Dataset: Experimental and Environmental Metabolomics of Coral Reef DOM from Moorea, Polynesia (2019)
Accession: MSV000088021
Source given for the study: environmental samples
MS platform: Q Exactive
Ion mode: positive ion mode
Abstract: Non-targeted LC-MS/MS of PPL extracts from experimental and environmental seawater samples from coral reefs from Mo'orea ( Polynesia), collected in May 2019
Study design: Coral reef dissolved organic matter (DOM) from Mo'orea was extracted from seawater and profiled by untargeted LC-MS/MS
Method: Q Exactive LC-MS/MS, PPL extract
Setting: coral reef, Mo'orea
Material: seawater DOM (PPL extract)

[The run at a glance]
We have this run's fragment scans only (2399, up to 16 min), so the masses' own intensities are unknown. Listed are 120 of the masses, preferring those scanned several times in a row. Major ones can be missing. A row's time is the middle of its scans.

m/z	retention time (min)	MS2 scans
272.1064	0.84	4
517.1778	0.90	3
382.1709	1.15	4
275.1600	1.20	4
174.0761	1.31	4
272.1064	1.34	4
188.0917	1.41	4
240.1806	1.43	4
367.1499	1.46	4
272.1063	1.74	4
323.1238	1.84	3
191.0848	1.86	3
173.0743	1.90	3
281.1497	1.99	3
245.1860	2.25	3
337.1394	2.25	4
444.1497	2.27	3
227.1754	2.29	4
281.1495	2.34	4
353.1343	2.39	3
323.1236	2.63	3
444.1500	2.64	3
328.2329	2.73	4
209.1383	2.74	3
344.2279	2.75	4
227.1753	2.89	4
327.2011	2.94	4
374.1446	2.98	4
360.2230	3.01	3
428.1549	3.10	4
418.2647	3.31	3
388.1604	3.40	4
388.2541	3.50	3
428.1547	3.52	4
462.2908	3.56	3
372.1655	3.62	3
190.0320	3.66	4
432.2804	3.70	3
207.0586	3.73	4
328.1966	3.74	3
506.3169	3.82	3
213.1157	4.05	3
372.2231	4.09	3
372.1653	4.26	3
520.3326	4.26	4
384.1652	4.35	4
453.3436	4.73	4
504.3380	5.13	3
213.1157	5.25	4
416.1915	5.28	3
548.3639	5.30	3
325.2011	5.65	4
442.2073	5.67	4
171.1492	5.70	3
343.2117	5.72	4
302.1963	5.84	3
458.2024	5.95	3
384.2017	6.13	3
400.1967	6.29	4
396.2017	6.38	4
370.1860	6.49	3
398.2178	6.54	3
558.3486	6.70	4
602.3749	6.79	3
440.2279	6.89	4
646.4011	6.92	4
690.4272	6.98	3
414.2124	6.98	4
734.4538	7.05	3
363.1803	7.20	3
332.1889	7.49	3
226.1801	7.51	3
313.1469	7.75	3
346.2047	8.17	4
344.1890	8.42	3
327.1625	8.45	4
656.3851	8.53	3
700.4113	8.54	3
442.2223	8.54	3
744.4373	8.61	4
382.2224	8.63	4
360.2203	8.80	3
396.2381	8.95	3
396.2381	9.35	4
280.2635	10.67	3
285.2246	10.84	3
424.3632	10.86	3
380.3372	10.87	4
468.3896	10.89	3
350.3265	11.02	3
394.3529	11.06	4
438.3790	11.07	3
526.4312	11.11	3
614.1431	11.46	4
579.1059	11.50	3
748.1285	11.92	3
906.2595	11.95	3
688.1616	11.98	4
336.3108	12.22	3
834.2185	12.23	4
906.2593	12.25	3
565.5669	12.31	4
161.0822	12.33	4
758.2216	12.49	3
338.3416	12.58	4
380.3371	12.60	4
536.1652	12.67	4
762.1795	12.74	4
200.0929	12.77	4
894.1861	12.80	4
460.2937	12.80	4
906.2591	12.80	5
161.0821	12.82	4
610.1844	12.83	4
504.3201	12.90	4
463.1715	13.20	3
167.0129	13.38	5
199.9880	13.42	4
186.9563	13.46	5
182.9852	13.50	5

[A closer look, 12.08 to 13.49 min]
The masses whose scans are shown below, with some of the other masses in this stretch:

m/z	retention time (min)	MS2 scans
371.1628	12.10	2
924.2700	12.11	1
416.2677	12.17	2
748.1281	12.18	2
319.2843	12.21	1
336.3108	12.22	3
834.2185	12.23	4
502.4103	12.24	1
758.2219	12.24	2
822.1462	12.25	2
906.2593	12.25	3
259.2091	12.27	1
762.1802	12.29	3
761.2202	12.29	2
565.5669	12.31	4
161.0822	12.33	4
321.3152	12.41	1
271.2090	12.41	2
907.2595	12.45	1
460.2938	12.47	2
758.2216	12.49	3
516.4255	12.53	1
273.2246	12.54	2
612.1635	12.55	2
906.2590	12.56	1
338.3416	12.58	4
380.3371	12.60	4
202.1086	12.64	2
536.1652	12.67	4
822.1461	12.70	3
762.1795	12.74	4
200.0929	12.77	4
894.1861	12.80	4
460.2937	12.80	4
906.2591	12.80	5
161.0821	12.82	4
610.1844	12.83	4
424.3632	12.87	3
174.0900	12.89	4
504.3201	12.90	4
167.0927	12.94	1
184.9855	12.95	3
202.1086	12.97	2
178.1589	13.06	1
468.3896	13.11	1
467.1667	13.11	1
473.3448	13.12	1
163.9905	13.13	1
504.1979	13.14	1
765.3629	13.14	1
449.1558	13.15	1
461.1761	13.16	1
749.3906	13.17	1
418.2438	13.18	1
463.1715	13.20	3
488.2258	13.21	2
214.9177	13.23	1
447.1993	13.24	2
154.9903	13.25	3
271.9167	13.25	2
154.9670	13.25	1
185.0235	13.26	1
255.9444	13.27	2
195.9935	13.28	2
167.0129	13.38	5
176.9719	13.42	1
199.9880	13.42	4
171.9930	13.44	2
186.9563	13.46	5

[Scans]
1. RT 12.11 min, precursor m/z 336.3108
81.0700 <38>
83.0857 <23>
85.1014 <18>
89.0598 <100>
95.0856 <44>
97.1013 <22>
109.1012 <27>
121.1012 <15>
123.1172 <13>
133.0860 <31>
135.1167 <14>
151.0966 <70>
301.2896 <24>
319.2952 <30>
[M+NH4]+ of C18H38O4; probably Triethylene Glycol Monododecyl Ether, CCCCCCCCCCCCOCCOCCOCCO or a near isomer. (p = 0.78). Likely class: Organooxygen compounds.
Peaks: m/z 151.0966 C6H15O4+; m/z 135.1167 C10H15+; m/z 123.1172 C9H15+; m/z 121.1012 C9H13+; m/z 109.1012 C8H13+; m/z 97.1013 C7H13+; m/z 95.0856 C7H11+; m/z 85.1014 C6H13+; m/z 83.0857 C6H11+; m/z 81.0700 C6H9+

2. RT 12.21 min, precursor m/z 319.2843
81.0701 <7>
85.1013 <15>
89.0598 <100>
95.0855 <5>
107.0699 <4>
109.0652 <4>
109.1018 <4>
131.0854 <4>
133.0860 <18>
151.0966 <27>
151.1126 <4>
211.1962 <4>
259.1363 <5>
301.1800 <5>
Appears at about the same time as scan 1, and together they fit one molecule, C18H38O4, as [M+NH4]+ there and [M+H]+ here. [M+H]+ of C18H38O4; probably Triethylene Glycol Monododecyl Ether, CCCCCCCCCCCCOCCOCCOCCO or a near isomer. (p = 0.78).
Peaks: m/z 151.0966 C6H15O4+; m/z 109.1018 C8H13+; m/z 107.0699 C4H11O3+; m/z 95.0855 C7H11+; m/z 85.1013 C6H13+; m/z 81.0701 C6H9+

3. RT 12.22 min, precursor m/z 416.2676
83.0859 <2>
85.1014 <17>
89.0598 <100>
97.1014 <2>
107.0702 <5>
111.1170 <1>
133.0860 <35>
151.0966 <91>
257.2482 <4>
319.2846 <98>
Tentatively 2-[2-(2-dodecoxyethoxy)ethoxy]ethyl hydrogen sulfate, CCCCCCCCCCCCOCCOCCOCCOS(=O)(=O)O or a related isomer (C18H38O7S, [M+NH4]+). (p = 0.52). Likely class: Organic sulfuric acids and derivatives.
Peaks: m/z 319.2846 C18H39O4+; m/z 257.2482 C16H33O2+; m/z 151.0966 C6H15O4+; m/z 133.0860 C6H13O3+; m/z 107.0702 C4H11O3+; m/z 89.0598 C4H9O2+; m/z 85.1014 C6H13+
Candidates for C18H38O7S [M+NH4]+, with the chance of each: 2-[2-(2-dodecoxyethoxy)ethoxy]ethyl hydrogen sulfate, CCCCCCCCCCCCOCCOCCOCCOS(=O)(=O)O: 0.41; other: 0.59

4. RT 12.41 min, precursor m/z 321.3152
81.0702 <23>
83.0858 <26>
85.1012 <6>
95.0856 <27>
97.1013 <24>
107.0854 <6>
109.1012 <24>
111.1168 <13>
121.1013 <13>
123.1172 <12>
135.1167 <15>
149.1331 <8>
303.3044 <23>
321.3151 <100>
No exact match. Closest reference: FA 18:1 ([M+H-H2O]+ 265.2526), shifted by +56.0626 (+C4H8). Ion formula C22H41O+. Most simply C4H8 more (longer chain), position undetermined. Treat the relationship as a lead only.
Peaks: m/z 321.3151 C22H41O+ (precursor); m/z 303.3044 C22H39+; m/z 149.1331 C11H17+; m/z 135.1167 C10H15+; m/z 123.1172 C9H15+; m/z 121.1013 C9H13+; m/z 111.1168 C8H15+; m/z 109.1012 C8H13+; m/z 107.0854 C8H11+; m/z 97.1013 C7H13+; m/z 95.0856 C7H11+; m/z 85.1012 C6H13+; m/z 83.0858 C6H11+; m/z 81.0702 C6H9+

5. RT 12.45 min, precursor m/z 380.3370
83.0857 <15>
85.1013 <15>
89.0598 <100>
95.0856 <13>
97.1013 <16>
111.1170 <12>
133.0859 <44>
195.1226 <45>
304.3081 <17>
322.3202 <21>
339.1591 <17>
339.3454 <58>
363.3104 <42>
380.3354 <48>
Tentatively 3,6,9,12-Tetraoxatetracosan-1-ol, CCCCCCCCCCCCOCCOCCOCCOCCO or a related isomer (C20H42O5, [M+NH4]+). (p = 0.54).
Peaks: m/z 380.3354 C20H46NO5+ (precursor); m/z 363.3104 C20H43O5+; m/z 195.1226 C8H19O5+; m/z 111.1170 C8H15+; m/z 97.1013 C7H13+; m/z 95.0856 C7H11+; m/z 85.1013 C6H13+; m/z 83.0857 C6H11+

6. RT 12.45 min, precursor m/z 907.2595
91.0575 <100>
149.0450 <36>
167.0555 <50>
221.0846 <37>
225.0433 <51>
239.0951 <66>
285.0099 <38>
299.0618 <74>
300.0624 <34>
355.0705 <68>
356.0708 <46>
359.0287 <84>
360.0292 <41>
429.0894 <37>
Fragments with one fitting formula: 149.0450 C5H9O5+. Formula: undetermined. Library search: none.

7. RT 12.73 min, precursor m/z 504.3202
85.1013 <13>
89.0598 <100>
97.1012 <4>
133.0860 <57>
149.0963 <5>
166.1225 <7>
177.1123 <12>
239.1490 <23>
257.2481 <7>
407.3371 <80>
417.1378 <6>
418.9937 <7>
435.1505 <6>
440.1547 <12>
[M+NH4]+ of C22H46O9S; probably C12-alkyl-5-ethoxy-sulfate, CCCCCCCCCCCCOCCOCCOCCOCCOCCOS(=O)(=O)O or a near isomer. (p = 0.73). Likely class: Organic sulfuric acids and derivatives.
Peaks: m/z 407.3371 C22H47O6+; m/z 257.2481 C16H33O2+; m/z 239.1490 C10H23O6+; m/z 177.1123 C8H17O4+; m/z 166.1225 C10H16NO+; m/z 149.0963 C10H13O+; m/z 133.0860 C6H13O3+; m/z 97.1012 C7H13+; m/z 89.0598 C4H9O2+; m/z 85.1013 C6H13+

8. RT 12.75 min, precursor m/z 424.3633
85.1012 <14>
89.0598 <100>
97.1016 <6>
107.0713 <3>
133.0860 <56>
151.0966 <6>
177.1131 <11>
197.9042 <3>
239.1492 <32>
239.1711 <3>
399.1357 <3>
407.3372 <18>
[M+NH4]+ of C22H46O6; probably Laureth-5, CCCCCCCCCCCCOCCOCCOCCOCCOCCO or a near isomer. (p = 0.81). Likely class: Organooxygen compounds.
Peaks: m/z 407.3372 C22H47O6+; m/z 239.1492 C10H23O6+; m/z 151.0966 C6H15O4+; m/z 97.1016 C7H13+; m/z 85.1012 C6H13+

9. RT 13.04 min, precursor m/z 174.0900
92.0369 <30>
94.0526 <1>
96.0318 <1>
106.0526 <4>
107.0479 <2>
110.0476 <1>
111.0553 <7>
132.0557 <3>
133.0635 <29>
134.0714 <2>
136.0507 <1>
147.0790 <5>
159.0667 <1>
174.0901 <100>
Neutral losses: HCN to 147.0790. Fragments with one fitting formula: 134.0714 C7H8N3+, 132.0557 C7H6N3+. Formula: undetermined. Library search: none.

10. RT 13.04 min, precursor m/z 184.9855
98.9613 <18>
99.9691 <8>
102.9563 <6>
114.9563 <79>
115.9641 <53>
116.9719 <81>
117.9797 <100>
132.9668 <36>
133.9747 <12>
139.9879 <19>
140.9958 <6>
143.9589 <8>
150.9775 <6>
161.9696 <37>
Likely inorganic or metal-containing ion. (p = 0.80)

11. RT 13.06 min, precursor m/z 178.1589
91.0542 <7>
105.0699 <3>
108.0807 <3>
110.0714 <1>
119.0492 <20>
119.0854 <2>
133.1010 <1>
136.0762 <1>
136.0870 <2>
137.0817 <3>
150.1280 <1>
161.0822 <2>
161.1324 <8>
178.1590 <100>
Ion C12H20N+, likely [M+H]+ of C12H19N; structure open. (p = 0.92).
Peaks: m/z 178.1590 C12H20N+ (precursor); m/z 161.1324 C12H17+; m/z 150.1280 C10H16N+; m/z 133.1010 C10H13+; m/z 119.0854 C9H11+; m/z 108.0807 C7H10N+; m/z 105.0699 C8H9+; m/z 91.0542 C7H7+

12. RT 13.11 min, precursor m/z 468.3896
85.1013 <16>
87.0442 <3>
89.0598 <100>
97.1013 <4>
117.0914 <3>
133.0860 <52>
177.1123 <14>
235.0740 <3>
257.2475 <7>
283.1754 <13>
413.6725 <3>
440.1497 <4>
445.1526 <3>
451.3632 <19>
Ion C24H54NO7+, likely [M+NH4]+ of C24H50O7; structure open. (p = 0.81). Likely class: Organooxygen compounds.
Peaks: m/z 451.3632 C24H51O7+; m/z 283.1754 C12H27O7+; m/z 257.2475 C16H33O2+; m/z 85.1013 C6H13+
Candidates for C24H50O7 [M+NH4]+, with the chance of each: Hexaethylene glycol monododecyl ether, CCCCCCCCCCCCOCCOCCOCCOCCOCCOCCO: 0.38; CCCCCCCCCCC(C)OCCOCCOCCOCCOCCOCCO (in silico): 0.05; other: 0.57

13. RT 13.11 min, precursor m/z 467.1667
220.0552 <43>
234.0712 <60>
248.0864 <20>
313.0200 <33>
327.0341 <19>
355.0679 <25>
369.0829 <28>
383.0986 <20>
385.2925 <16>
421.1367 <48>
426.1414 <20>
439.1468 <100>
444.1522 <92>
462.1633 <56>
Likely metal adduct ion. (p = 0.59)

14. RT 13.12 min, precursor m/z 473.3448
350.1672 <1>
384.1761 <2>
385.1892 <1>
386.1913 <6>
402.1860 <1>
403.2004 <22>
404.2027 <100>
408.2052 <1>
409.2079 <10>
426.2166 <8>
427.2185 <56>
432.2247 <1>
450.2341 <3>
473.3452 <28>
Appears at about the same time as scan 12, and together they fit one molecule, C24H50O7, as [M+NH4]+ there and [M+Na]+ here. The ion is then C24H50NaO7+.

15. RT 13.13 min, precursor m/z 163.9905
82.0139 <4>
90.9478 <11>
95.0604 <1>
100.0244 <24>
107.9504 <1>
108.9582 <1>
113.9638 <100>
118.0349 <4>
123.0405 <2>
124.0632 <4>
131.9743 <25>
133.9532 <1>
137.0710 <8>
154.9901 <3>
Reads as iron adduct ion (FeC5H6N3+). (p = 0.90)

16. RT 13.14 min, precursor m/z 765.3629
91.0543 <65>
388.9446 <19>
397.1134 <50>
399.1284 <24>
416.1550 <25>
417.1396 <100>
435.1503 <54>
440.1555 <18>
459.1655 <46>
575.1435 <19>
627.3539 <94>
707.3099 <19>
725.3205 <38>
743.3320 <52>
Fragments with one fitting formula: 91.0543 C7H7+. Often a marker: 91.0543 (benzyl or tropylium); isomers are possible. Formula: undetermined. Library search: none.

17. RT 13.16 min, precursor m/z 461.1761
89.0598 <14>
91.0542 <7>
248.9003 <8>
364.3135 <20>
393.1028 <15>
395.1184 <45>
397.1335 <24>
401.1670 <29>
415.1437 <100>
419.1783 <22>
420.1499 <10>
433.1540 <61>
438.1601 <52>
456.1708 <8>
Fragments with one fitting formula: 91.0542 C7H7+, 89.0598 C4H9O2+. Formula: undetermined. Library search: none.

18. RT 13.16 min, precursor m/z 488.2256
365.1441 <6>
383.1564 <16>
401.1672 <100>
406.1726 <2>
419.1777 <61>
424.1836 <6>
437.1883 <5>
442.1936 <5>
Ion formula probably C21H39KNO9+. This ion alone may not settle the call. Much of the strong signal is not assigned to this ion.

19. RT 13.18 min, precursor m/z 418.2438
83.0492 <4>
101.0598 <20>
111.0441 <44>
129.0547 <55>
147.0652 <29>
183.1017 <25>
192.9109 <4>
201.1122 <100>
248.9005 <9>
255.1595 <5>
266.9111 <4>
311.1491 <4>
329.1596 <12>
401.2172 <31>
[M+NH4]+ of C20H32O8. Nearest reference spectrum (AA-BD)2 cylic, O=C1CCCCC(=O)OCCCCOC(=O)CCCCC(=O)OCCCCO1; the fit is partial, so an isomer is as likely.
Peaks: m/z 401.2172 C20H33O8+; m/z 255.1595 C14H23O4+; m/z 201.1122 C10H17O4+; m/z 183.1017 C10H15O3+; m/z 147.0652 C6H11O4+; m/z 129.0547 C6H9O3+; m/z 111.0441 C6H7O2+; m/z 101.0598 C5H9O2+; m/z 83.0492 C5H7O+

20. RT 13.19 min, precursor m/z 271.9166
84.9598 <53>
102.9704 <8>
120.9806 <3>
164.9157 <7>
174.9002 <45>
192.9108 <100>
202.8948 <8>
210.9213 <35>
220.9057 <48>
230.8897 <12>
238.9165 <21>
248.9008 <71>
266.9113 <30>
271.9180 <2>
Likely inorganic or metal-containing ion. (p = 0.80)

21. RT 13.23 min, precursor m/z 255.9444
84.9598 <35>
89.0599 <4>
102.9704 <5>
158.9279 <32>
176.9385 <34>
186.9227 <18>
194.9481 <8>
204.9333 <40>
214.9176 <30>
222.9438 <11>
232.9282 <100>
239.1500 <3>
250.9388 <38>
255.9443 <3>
Likely inorganic or metal-containing ion. (p = 0.80)

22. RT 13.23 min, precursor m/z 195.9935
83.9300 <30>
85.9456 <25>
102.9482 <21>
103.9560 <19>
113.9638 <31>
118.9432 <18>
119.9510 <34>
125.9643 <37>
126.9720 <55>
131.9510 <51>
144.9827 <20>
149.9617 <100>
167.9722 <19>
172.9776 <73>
Likely inorganic or metal-containing ion. (p = 0.80)

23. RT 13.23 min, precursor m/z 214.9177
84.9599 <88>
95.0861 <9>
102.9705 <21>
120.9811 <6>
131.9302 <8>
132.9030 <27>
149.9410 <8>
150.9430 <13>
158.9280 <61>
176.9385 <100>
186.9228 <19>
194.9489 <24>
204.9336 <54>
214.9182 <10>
Likely inorganic or metal-containing ion. (p = 0.80)

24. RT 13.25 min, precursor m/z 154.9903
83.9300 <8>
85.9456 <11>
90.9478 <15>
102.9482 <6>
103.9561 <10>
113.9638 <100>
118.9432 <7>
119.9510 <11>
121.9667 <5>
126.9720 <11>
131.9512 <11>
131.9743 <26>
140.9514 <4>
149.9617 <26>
Likely inorganic or metal-containing ion. (p = 0.80)

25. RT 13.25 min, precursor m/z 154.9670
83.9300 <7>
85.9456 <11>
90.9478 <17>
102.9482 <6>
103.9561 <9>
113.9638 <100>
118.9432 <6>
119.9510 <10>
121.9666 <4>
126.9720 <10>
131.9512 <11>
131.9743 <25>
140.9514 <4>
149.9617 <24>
Likely inorganic or metal-containing ion. (p = 0.80)

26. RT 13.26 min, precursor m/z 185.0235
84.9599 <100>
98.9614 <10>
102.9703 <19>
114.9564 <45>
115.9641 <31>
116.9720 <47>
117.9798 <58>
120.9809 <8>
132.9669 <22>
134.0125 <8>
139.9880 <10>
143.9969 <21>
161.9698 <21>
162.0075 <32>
Likely inorganic or metal-containing ion. (p = 0.80)

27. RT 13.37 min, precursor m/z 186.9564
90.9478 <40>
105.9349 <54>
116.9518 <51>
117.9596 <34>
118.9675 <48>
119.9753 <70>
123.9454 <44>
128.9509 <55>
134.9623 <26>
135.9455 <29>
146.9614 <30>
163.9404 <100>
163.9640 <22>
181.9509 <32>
Likely inorganic or metal-containing ion. (p = 0.80)

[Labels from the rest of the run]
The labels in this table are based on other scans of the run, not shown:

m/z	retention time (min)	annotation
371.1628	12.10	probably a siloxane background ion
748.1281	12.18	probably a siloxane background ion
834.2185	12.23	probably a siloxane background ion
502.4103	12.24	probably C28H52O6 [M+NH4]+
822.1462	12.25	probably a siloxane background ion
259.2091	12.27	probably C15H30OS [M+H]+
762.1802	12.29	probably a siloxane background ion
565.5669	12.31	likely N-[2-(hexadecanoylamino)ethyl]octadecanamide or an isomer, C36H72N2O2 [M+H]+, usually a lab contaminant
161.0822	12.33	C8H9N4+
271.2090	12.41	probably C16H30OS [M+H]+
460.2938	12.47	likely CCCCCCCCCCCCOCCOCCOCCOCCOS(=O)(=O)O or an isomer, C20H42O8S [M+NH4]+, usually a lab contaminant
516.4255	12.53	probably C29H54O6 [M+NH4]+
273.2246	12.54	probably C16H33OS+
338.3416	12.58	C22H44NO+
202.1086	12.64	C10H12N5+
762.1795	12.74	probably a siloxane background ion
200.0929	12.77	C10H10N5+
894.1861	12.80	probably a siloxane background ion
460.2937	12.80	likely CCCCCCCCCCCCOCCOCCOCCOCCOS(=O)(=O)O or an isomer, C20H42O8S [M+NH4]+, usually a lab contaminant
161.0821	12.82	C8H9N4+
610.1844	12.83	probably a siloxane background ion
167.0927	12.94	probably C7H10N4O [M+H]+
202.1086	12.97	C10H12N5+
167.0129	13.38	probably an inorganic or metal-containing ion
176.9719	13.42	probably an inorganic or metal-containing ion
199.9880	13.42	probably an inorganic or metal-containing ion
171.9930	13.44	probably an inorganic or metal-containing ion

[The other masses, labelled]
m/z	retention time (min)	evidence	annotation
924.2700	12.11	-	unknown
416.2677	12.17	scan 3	tentatively 2-[2-(2-dodecoxyethoxy)ethoxy]ethyl hydrogen sulfate or an isomer, C18H38O7S [M+NH4]+, usually a lab contaminant
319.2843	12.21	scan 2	likely Triethylene Glycol Monododecyl Ether or an isomer, C18H38O4 [M+H]+, usually a lab contaminant
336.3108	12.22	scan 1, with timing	probably [M+NH4]+ of the molecule that gives 319.2843 (likely Triethylene Glycol Monododecyl Ether or an isomer), usually a lab contaminant
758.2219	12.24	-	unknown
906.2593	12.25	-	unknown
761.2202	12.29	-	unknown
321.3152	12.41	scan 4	C22H41O+
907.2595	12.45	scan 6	unknown
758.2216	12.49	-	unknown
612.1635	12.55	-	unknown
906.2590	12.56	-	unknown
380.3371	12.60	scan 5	tentatively 3,6,9,12-Tetraoxatetracosan-1-ol or an isomer, C20H42O5 [M+NH4]+, usually a lab contaminant
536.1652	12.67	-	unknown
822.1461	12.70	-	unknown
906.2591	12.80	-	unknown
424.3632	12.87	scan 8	likely Laureth-5 or an isomer, C22H46O6 [M+NH4]+, usually a lab contaminant
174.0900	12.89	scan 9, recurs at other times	unknown (perhaps background, or a peak's tail)
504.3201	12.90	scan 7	likely C12-alkyl-5-ethoxy-sulfate or an isomer, C22H46O9S [M+NH4]+, usually a lab contaminant
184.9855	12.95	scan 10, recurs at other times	probably an inorganic or metal-containing ion (perhaps background, or a peak's tail)
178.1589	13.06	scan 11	probably C12H19N [M+H]+
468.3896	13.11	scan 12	probably C24H50O7 [M+NH4]+
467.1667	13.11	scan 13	probably a metal adduct ion
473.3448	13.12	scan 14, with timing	probably [M+Na]+ of the molecule that gives 468.3896 (C24H50O7)
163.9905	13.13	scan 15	probably an iron adduct ion
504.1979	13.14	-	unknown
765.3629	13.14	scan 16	unknown
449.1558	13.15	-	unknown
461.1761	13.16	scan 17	unknown
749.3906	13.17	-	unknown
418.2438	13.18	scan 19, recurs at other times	tentatively (AA-BD)2 cylic or an isomer, C20H32O8 [M+NH4]+, usually a lab contaminant (perhaps background, or a peak's tail)
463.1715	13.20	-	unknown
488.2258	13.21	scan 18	tentatively C21H39KNO9+ (the spectrum may be mixed)
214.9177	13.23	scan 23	probably an inorganic or metal-containing ion
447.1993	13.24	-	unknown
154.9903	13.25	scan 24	probably an inorganic or metal-containing ion
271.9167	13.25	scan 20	probably an inorganic or metal-containing ion
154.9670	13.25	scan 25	probably an inorganic or metal-containing ion
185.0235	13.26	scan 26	probably an inorganic or metal-containing ion
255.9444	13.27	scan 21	probably an inorganic or metal-containing ion
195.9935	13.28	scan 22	probably an inorganic or metal-containing ion
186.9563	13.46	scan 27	probably an inorganic or metal-containing ion

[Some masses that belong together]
- At 12.21 min, 2 masses probably come from one molecule, likely Triethylene Glycol Monododecyl Ether or an isomer (C18H38O4), usually a lab contaminant: 319.2843 [M+H]+ and 336.3108 [M+NH4]+.
- At 13.11 min, 2 masses probably come from one molecule, C24H50O7: 468.3896 [M+NH4]+ and 473.3448 [M+Na]+.